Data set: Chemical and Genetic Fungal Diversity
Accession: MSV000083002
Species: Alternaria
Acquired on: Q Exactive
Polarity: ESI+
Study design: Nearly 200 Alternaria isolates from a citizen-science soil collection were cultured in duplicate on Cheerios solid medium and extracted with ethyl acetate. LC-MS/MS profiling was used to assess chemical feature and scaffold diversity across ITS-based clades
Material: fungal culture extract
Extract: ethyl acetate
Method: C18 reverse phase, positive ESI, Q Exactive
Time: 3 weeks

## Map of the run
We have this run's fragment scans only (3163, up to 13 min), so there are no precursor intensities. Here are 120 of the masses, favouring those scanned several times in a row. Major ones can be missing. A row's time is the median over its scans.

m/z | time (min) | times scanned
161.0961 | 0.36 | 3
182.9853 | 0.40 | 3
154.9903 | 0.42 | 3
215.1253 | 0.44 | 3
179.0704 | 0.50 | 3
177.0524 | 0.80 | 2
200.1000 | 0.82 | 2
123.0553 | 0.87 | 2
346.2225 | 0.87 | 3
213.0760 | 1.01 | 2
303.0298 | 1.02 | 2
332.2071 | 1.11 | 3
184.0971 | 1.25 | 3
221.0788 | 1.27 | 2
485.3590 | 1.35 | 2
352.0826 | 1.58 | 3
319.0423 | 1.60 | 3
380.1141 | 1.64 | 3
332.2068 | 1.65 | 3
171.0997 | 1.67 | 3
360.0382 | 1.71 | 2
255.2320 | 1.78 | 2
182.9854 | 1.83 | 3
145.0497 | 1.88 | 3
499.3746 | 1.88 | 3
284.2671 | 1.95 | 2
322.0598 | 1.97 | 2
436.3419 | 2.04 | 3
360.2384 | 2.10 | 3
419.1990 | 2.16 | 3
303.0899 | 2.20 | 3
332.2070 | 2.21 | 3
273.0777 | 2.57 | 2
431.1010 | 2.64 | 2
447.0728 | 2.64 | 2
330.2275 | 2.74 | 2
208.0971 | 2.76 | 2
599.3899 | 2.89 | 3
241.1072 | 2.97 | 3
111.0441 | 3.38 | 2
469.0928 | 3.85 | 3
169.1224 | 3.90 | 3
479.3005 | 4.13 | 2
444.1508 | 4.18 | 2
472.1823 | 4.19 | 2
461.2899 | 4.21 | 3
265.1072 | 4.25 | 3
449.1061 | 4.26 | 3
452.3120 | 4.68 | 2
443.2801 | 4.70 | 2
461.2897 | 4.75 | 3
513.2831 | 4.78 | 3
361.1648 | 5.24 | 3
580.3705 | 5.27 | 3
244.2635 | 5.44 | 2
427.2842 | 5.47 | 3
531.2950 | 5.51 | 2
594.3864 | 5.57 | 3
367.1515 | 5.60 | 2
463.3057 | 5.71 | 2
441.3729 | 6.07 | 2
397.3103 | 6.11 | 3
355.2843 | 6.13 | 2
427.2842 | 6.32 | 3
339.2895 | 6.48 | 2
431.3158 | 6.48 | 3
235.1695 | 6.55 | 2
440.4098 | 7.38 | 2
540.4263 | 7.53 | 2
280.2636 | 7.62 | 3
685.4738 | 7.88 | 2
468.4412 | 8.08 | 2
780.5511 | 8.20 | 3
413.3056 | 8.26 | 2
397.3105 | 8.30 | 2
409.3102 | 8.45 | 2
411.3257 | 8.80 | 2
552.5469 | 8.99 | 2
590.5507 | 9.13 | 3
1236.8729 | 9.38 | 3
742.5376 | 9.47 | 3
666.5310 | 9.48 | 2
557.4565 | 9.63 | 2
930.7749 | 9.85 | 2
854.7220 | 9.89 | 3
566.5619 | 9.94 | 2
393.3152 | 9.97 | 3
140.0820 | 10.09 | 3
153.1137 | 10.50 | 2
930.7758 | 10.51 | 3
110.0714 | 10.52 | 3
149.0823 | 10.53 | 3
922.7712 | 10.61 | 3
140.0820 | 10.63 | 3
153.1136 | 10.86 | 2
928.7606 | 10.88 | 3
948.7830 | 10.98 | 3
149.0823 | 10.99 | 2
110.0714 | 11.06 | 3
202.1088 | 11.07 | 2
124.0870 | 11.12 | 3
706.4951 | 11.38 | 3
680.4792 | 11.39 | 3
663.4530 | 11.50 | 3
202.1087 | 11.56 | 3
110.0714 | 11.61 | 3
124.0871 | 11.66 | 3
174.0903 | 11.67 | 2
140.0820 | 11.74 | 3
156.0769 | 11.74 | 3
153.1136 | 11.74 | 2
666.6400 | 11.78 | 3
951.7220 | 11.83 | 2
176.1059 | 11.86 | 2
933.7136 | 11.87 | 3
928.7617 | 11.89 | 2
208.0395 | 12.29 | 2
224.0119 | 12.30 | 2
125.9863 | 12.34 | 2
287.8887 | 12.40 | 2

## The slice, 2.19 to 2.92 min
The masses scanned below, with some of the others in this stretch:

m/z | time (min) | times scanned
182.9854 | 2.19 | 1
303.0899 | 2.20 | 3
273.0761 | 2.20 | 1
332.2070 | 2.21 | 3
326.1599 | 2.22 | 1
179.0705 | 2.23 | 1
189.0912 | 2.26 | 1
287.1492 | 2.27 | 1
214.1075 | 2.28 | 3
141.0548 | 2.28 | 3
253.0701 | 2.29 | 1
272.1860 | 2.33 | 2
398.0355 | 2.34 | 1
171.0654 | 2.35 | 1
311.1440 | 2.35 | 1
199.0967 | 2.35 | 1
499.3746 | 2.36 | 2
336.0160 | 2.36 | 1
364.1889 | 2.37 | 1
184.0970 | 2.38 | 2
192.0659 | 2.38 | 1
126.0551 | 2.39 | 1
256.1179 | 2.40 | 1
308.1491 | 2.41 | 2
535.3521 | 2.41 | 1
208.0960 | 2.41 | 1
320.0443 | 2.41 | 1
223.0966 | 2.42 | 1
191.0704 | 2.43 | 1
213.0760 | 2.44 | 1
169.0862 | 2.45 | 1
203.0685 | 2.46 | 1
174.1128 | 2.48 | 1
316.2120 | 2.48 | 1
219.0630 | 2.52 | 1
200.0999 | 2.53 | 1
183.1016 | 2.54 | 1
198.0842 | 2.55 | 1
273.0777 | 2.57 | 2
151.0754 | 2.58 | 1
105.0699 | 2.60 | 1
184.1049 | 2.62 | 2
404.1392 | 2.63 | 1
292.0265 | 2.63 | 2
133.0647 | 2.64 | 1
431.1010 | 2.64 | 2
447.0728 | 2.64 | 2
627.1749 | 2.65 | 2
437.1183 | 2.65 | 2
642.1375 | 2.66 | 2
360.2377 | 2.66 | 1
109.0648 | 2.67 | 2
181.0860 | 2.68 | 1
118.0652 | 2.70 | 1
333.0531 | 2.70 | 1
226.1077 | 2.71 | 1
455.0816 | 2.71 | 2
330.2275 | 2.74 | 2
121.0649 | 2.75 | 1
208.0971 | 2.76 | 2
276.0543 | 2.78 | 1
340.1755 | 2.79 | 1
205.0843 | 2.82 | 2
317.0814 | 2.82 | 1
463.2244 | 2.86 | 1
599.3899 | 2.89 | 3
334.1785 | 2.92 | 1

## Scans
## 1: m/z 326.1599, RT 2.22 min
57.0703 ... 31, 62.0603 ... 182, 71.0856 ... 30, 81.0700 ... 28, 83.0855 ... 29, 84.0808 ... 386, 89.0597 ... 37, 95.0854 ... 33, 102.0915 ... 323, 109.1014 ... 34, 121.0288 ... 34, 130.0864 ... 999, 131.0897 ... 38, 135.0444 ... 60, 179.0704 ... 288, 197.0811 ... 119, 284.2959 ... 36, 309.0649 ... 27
Best ion formula, uncertain: C16H24NO6+.
Fragment ions:
  62.0603 C2H8NO+
  84.0808 C5H10N+
  102.0915 C5H12NO+
  130.0864 C6H12NO2+
  135.0444 C8H7O2+
  179.0704 C10H11O3+
  197.0811 C10H13O4+

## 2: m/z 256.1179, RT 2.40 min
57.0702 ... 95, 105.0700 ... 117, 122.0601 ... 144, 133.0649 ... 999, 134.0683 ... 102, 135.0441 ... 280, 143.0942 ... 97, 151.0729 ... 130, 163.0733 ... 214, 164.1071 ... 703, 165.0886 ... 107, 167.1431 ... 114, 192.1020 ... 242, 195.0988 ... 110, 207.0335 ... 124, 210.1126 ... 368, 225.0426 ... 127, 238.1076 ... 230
Composition C12H18NO5+; not identified further.
Fragment ions:
  57.0702 C4H9+
  105.0700 C8H9+
  122.0601 C7H8NO+
  133.0649 C9H9O+
  135.0441 C8H7O2+
  164.1071 C10H14NO+
  192.1020 C11H14NO2+
  210.1126 C11H16NO3+
  238.1076 C12H16NO4+

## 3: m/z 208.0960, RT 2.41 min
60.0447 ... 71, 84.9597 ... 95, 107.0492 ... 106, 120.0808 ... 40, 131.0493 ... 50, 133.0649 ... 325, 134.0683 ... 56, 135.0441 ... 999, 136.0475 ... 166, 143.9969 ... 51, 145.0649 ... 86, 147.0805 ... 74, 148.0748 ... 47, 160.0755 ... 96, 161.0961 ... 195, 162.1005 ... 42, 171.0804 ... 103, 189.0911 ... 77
Best ion formula, uncertain: C11H14NO3+. A better scan would help confirm this.
Fragment ions:
  60.0447 C2H6NO+
  107.0492 C7H7O+
  131.0493 C9H7O+
  133.0649 C9H9O+
  135.0441 C8H7O2+
  145.0649 C10H9O+
  147.0805 C10H11O+
  148.0748 C9H10NO+
  160.0755 C10H10NO+

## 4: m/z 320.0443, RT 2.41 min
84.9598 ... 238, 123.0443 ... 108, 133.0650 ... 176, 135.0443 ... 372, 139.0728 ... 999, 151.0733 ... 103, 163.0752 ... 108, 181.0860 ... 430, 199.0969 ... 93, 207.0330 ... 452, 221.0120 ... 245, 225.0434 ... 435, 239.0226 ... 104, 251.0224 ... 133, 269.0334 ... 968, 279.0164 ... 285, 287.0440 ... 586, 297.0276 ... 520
Small ions: 123.0443 C7H7O2+. No formula scored well. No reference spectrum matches.

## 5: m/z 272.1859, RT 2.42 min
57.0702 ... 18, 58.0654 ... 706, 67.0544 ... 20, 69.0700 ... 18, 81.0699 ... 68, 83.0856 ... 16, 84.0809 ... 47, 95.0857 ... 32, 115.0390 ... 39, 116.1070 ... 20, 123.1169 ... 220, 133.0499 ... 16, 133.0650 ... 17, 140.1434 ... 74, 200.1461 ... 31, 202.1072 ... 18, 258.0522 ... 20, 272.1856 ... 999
Likely formula C14H25NO4 ([M+H]+, ion C14H26NO4+). Class: Fatty Acyls.
Fragment ions:
  58.0654 C3H8N+
  81.0699 C6H9+
  84.0809 C5H10N+
  95.0857 C7H11+
  115.0390 C5H7O3+
  123.1169 C9H15+
  140.1434 C9H18N+
  272.1856 precursor
Candidates for C14H25NO4 [M+H]+, with the chance of each:
  COC(=O)CCC(=O)OC1CC(C)(C)NC(C)(C)C1 (25%)
  CC1(C)CC(OC(=O)CCCC(=O)O)CC(C)(C)N1 (23%)
  CC(CC(=O)OC1CC(C)(C)NC(C)(C)C1)C(=O)O (4%)
  not listed (48%)

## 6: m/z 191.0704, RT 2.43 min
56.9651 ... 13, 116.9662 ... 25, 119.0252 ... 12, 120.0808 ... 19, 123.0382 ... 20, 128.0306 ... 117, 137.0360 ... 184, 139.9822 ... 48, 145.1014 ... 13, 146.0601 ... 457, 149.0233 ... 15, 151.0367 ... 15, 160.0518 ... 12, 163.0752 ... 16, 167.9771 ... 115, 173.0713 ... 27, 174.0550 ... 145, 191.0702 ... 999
Reads as calcium adduct ion (CaC5H15N2O3+).

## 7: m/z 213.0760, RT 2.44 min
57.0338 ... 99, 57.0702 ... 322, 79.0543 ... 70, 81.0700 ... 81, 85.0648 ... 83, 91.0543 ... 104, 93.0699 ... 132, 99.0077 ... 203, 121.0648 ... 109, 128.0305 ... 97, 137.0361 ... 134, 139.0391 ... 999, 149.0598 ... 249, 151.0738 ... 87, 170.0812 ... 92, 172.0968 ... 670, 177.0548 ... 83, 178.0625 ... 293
Composition C10H13O5+; not identified further.
Fragment ions:
  57.0338 C3H5O+
  57.0702 C4H9+
  79.0543 C6H7+
  81.0700 C6H9+
  85.0648 C5H9O+
  91.0543 C7H7+
  93.0699 C7H9+
  99.0077 C4H3O3+
  121.0648 C8H9O+
  139.0391 C7H7O3+
  149.0598 C9H9O2+
  177.0548 C10H9O3+
  178.0625 C10H10O3+•

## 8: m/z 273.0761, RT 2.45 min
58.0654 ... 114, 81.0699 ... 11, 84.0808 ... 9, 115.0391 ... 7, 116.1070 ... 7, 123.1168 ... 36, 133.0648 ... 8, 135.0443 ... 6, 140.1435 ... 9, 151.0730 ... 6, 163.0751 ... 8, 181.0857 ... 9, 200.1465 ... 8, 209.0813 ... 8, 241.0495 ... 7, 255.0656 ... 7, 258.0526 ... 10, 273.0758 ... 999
Best ion formula, uncertain: C15H13O5+.

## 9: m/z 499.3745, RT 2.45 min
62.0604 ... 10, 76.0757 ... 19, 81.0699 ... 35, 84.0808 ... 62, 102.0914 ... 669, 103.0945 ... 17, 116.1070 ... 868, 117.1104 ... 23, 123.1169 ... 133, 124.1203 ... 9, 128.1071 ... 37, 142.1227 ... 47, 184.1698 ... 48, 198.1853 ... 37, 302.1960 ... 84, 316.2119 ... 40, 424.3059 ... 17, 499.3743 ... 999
Likely formula C27H50N2O6 ([M+H]+, ion C27H51N2O6+).
Fragment ions:
  81.0699 C6H9+
  84.0808 C5H10N+
  102.0914 C5H12NO+
  116.1070 C6H14NO+
  123.1169 C9H15+
  128.1071 C7H14NO+
  142.1227 C8H16NO+
  184.1698 C11H22NO+
  198.1853 C12H24NO+
  302.1960 C15H28NO5+
  316.2119 C16H30NO5+
  499.3743 precursor

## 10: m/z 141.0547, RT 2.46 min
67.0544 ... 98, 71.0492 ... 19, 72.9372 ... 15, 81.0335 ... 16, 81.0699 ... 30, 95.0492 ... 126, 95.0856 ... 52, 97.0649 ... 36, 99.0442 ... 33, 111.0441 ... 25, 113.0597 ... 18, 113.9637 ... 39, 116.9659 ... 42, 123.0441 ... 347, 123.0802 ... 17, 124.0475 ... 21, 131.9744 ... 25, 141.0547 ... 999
Composition C7H9O3+; not identified further.
Fragment ions:
  67.0544 C5H7+
  71.0492 C4H7O+
  81.0335 C5H5O+
  95.0492 C6H7O+
  97.0649 C6H9O+
  99.0442 C5H7O2+
  111.0441 C6H7O2+
  113.0597 C6H9O2+
  123.0441 C7H7O2+
  141.0547 precursor

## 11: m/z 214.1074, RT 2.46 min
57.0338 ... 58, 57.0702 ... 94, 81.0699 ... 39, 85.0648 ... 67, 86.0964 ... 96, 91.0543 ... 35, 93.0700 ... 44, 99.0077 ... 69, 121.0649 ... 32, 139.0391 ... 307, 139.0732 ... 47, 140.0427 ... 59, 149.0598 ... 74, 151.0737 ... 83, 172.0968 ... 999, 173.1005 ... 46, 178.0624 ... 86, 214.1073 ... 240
Composition C10H16NO4+; not identified further.
Fragment ions:
  57.0338 C3H5O+
  57.0702 C4H9+
  85.0648 C5H9O+
  86.0964 C5H12N+
  93.0700 C7H9+
  99.0077 C4H3O3+
  139.0391 C7H7O3+
  149.0598 C9H9O2+
  172.0968 C8H14NO3+
  214.1073 precursor

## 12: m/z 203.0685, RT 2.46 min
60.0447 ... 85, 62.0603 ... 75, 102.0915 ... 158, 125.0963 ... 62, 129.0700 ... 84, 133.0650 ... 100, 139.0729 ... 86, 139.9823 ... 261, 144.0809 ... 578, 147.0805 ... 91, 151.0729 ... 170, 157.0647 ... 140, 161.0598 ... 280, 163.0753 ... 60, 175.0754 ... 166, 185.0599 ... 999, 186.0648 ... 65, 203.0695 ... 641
Best ion formula, uncertain: C10H12NaO3+. This ion alone may not settle the call.

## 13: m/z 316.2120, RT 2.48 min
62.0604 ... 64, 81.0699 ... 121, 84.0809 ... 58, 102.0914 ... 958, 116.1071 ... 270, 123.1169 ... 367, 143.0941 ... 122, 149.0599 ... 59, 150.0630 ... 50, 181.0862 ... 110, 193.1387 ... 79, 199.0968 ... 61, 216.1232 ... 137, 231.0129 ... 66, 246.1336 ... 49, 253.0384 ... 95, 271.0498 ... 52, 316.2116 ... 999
Tentatively COC(=O)CCC(=O)OCCN1C(C)(C)CC(O)CC1(C)C or a related isomer (C16H29NO5, [M+H]+).
Fragment ions:
  62.0604 C2H8NO+
  81.0699 C6H9+
  84.0809 C5H10N+
  102.0914 C5H12NO+
  116.1071 C6H14NO+
  123.1169 C9H15+
  149.0599 C9H9O2+
  199.0968 C10H15O4+
  216.1232 C10H18NO4+
  246.1336 C11H20NO5+
  316.2116 precursor
Candidates for C16H29NO5 [M+H]+, with the chance of each:
  COC(=O)CCC(=O)OCCN1C(C)(C)CC(O)CC1(C)C (20%)
  C=C(CC(=O)OC)OOCCN1C(C)(C)CC(O)CC1(C)C (6%)
  COC(=O)CCC(=O)OCCN1C(C)(C)CCC(O)C1(C)C (5%)
  COC(=O)CCC(=O)OC1CC(C)(C)N(CCO)C(C)(C)C1 (in silico) (3%)
  not listed (66%)

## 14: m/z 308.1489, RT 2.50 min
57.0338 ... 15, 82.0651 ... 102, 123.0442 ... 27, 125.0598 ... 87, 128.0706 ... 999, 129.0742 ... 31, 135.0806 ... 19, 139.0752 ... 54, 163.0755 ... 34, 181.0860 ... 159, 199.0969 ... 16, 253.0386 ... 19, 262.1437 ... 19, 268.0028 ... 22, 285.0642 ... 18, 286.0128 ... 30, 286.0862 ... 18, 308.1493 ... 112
Likely formula C16H21NO5 ([M+H]+, ion C16H22NO5+).
Fragment ions:
  82.0651 C5H8N+
  125.0598 C7H9O2+
  128.0706 C6H10NO2+
  139.0752 C8H11O2+
  181.0860 C10H13O3+
  308.1493 precursor

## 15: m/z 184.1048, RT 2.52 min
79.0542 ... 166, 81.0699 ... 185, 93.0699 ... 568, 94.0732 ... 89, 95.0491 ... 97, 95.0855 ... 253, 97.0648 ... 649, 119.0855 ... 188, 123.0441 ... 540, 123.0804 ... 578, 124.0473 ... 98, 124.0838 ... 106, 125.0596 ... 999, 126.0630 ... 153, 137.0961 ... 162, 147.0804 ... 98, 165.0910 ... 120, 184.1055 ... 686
Likely formula C10H14O3 ([M+H]+, ion C10H15O3+). The selected precursor is its M+1 isotope peak.

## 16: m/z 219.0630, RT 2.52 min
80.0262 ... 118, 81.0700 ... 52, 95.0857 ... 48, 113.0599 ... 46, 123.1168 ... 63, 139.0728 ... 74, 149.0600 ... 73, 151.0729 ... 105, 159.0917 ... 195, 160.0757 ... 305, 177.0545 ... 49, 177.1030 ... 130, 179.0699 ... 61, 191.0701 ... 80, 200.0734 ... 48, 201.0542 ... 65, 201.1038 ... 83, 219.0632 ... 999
Best ion formula, uncertain: C10H12NaO4+. A better scan would help confirm this.

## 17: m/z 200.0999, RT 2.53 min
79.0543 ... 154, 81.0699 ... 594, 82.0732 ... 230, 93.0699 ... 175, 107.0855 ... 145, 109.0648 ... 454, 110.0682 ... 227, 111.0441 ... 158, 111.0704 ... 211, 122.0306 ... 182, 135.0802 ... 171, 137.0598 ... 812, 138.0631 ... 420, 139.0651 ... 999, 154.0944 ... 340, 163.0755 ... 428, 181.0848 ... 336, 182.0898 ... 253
Composition C10H15O4+; not identified further. The selected precursor is its M+1 isotope peak.

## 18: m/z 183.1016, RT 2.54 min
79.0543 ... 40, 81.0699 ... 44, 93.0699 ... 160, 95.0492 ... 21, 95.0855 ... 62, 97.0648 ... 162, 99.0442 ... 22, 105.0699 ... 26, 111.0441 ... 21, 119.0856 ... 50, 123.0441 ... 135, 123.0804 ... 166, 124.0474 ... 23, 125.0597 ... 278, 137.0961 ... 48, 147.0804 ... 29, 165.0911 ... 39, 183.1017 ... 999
Composition C10H15O3+; not identified further.
Fragment ions:
  79.0543 C6H7+
  81.0699 C6H9+
  93.0699 C7H9+
  95.0492 C6H7O+
  95.0855 C7H11+
  97.0648 C6H9O+
  99.0442 C5H7O2+
  105.0699 C8H9+
  111.0441 C6H7O2+
  119.0856 C9H11+
  123.0441 C7H7O2+
  123.0804 C8H11O+
  125.0597 C7H9O2+
  137.0961 C9H13O+
  147.0804 C10H11O+
  165.0911 C10H13O2+
  183.1017 precursor

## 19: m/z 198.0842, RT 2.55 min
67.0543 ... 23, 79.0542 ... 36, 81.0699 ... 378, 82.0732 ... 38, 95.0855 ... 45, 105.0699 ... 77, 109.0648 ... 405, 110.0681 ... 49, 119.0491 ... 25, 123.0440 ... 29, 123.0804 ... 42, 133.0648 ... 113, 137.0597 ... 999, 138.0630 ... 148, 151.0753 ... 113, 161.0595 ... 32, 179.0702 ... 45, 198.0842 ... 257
Likely formula C10H12O4 ([M+H]+, ion C10H13O4+). The selected precursor is its M+1 isotope peak.

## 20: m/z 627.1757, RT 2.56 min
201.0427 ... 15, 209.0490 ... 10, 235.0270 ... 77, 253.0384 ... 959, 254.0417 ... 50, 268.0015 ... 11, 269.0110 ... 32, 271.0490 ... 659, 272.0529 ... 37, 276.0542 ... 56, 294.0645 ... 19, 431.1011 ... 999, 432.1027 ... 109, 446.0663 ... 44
Tentative formulas, best first: C29H31N4O10S+ 0.10. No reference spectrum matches.

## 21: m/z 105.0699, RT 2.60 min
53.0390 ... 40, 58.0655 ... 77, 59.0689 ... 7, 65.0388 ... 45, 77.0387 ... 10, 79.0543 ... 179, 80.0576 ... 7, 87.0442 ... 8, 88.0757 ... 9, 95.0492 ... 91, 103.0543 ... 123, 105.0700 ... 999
Composition C8H9+; not identified further.

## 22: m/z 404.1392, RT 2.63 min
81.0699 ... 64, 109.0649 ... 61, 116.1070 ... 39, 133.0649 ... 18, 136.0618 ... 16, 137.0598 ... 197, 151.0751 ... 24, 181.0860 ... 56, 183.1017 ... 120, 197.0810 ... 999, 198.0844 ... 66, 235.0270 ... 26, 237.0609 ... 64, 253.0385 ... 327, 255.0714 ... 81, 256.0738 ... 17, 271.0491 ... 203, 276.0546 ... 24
Small ions: 137.0598 C8H9O2+, 109.0649 C7H9O+, 81.0699 C6H9+. No formula scored well. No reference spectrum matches.

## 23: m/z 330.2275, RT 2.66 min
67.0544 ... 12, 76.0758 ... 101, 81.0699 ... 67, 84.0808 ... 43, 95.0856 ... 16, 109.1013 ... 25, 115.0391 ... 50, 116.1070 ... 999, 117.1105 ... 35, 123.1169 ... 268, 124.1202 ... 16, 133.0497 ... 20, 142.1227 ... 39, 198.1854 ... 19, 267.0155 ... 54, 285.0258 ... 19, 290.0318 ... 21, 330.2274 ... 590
Likely formula C17H31NO5 ([M+H]+, ion C17H32NO5+). Class: Fatty Acyls.
Fragment ions:
  76.0758 C3H10NO+
  81.0699 C6H9+
  84.0808 C5H10N+
  115.0391 C5H7O3+
  116.1070 C6H14NO+
  123.1169 C9H15+
  330.2274 precursor
Candidates for C17H31NO5 [M+H]+, with the chance of each:
  COCCN1C(C)(C)CC(OC(=O)CCCC(=O)O)CC1(C)C (in silico) (9%)
  COCCN1C(C)(C)CC(OC(=O)CCC(=O)OC)CC1(C)C (in silico) (6%)
  not listed (85%)

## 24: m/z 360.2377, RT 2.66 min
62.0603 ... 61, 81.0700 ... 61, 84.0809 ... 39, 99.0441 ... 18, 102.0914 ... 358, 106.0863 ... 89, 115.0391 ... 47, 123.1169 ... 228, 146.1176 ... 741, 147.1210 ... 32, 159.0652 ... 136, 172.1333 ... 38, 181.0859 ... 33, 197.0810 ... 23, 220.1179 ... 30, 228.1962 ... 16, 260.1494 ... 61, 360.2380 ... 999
Likely formula C18H33NO6 ([M+H]+, ion C18H34NO6+).
Fragment ions:
  62.0603 C2H8NO+
  81.0700 C6H9+
  84.0809 C5H10N+
  102.0914 C5H12NO+
  106.0863 C4H12NO2+
  115.0391 C5H7O3+
  123.1169 C9H15+
  146.1176 C7H16NO2+
  159.0652 C7H11O4+
  172.1333 C9H18NO2+
  181.0859 C10H13O3+
  260.1494 C12H22NO5+
  360.2380 precursor
Candidates for C18H33NO6 [M+H]+, with the chance of each:
  COC(=O)CCC(=O)OC1CC(C)(C)N(OCC(C)(C)O)C(C)(C)C1 (4%)
  CC(C)(O)CON1C(C)(C)CC(OC(=O)CCCC(=O)O)CC1(C)C (3%)
  CC1(C)CC(O)CC(C)(C)N1CCOCCOC(=O)CCCC(=O)O (in silico) (3%)
  not listed (90%)

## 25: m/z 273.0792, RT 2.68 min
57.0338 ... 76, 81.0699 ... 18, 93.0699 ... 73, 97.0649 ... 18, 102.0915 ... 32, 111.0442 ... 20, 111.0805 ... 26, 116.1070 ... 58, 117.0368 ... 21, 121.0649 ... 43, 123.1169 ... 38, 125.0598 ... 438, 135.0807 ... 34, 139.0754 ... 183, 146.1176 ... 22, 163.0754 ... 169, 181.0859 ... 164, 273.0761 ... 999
Small ions: 139.0754 C8H11O2+, 135.0807 C9H11O+, 125.0598 C7H9O2+, 123.1169 C9H15+, 121.0649 C8H9O+, 111.0805 C7H11O+, 93.0699 C7H9+, 57.0338 C3H5O+. No formula scored well. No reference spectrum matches.

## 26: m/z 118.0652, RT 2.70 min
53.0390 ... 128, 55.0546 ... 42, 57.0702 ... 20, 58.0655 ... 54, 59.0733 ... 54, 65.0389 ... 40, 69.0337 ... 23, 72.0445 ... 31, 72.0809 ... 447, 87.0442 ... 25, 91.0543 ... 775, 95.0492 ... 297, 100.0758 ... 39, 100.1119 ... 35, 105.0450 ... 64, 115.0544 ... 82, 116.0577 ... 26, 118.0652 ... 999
Best ion formula, uncertain: C8H8N+. Class: Benzene and substituted derivatives.
Fragment ions:
  53.0390 C4H5+
  65.0389 C5H5+
  91.0543 C7H7+
  118.0652 precursor

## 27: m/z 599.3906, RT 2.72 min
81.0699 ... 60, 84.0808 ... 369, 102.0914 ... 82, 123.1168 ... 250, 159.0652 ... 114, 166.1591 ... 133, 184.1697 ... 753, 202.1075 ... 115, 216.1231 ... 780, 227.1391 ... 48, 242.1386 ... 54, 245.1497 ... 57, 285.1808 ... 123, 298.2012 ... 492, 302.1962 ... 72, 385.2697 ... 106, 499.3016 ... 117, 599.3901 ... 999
Best ion formula, uncertain: C31H55N2O9+.
Fragment ions:
  81.0699 C6H9+
  84.0808 C5H10N+
  102.0914 C5H12NO+
  123.1168 C9H15+
  159.0652 C7H11O4+
  166.1591 C11H20N+
  184.1697 C11H22NO+
  202.1075 C9H16NO4+
  216.1231 C10H18NO4+
  227.1391 C11H19N2O3+
  242.1386 C12H20NO4+
  245.1497 C11H21N2O4+
  285.1808 C14H25N2O4+
  298.2012 C16H28NO4+
  302.1962 C15H28NO5+
  385.2697 C20H37N2O5+
  499.3016 C25H43N2O8+
  599.3901 precursor

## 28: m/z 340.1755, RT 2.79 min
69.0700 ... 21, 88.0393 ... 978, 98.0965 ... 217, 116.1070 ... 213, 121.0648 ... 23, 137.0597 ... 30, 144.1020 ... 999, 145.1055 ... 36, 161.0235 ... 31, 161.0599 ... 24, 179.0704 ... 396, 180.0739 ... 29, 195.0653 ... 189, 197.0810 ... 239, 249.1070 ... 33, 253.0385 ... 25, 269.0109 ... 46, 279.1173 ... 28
Best ion formula, uncertain: C17H26NO6+.
Fragment ions:
  88.0393 C3H6NO2+
  98.0965 C6H12N+
  116.1070 C6H14NO+
  144.1020 C7H14NO2+
  179.0704 C10H11O3+
  195.0653 C10H11O4+
  197.0810 C10H13O4+

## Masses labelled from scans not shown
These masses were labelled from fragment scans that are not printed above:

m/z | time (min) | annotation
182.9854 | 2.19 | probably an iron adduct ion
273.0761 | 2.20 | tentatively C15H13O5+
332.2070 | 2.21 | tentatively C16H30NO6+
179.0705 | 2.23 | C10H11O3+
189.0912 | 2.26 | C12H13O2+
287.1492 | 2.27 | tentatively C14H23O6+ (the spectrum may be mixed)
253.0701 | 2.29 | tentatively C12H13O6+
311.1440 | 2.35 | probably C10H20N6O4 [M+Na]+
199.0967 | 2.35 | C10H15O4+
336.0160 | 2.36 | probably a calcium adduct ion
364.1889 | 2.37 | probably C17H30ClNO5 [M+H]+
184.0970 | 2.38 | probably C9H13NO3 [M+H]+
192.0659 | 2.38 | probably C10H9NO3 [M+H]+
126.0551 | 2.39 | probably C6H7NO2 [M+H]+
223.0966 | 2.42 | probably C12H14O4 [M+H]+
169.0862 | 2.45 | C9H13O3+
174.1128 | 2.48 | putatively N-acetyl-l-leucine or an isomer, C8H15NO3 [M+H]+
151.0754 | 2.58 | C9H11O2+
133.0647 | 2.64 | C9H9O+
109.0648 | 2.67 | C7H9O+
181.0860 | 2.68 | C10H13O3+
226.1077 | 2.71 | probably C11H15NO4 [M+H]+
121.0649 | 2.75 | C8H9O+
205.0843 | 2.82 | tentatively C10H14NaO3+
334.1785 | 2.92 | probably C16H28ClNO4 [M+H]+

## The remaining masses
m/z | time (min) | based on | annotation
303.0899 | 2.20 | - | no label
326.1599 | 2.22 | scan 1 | tentatively C16H24NO6+
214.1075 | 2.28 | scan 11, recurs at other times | C10H16NO4+ (perhaps background, or a peak's tail)
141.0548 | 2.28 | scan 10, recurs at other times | C7H9O3+ (perhaps background, or a peak's tail)
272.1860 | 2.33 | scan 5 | probably C14H25NO4 [M+H]+
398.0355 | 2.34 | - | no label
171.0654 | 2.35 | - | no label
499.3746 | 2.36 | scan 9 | probably C27H50N2O6 [M+H]+
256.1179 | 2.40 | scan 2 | C12H18NO5+
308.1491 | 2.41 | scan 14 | probably C16H21NO5 [M+H]+
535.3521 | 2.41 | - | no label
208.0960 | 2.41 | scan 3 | tentatively C11H14NO3+
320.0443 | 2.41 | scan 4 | no label
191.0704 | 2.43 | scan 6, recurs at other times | probably a calcium adduct ion (perhaps background, or a peak's tail)
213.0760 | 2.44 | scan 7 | C10H13O5+
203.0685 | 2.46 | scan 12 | tentatively C10H12NaO3+
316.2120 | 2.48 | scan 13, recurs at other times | tentatively COC(=O)CCC(=O)OCCN1C(C)(C)CC(O)CC1(C)C or an isomer, C16H29NO5 [M+H]+, usually a lab contaminant (perhaps background, or a peak's tail)
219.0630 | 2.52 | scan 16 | tentatively C10H12NaO4+
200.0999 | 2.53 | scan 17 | perhaps an isotope peak of C10H15O4+
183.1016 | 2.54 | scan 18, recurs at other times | C10H15O3+ (perhaps background, or a peak's tail)
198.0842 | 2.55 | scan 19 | perhaps an isotope peak of C10H13O4+
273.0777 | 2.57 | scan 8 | tentatively C15H13O5+
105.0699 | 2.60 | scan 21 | probably C8H9+
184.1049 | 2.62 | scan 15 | perhaps an isotope peak of C10H15O3+
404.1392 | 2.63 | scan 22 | no label
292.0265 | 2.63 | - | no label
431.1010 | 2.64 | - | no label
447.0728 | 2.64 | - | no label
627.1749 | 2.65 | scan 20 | no label
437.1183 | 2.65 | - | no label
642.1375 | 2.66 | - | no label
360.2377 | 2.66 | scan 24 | probably C18H33NO6 [M+H]+
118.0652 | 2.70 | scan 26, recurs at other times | tentatively C8H8N+ (perhaps background, or a peak's tail)
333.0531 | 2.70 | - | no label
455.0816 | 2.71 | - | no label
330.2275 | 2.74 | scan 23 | probably C17H31NO5 [M+H]+
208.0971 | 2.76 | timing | probably [M+H-H2O]+ of the molecule that gives 226.1077 (C11H15NO4)
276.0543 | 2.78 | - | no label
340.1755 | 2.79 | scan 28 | tentatively C17H26NO6+
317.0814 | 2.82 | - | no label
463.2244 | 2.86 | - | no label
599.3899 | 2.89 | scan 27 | tentatively C31H55N2O9+

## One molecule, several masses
- At 2.71 min, 2 masses probably come from one molecule, C11H15NO4: 226.1077 [M+H]+ and 208.0971 [M+H-H2O]+.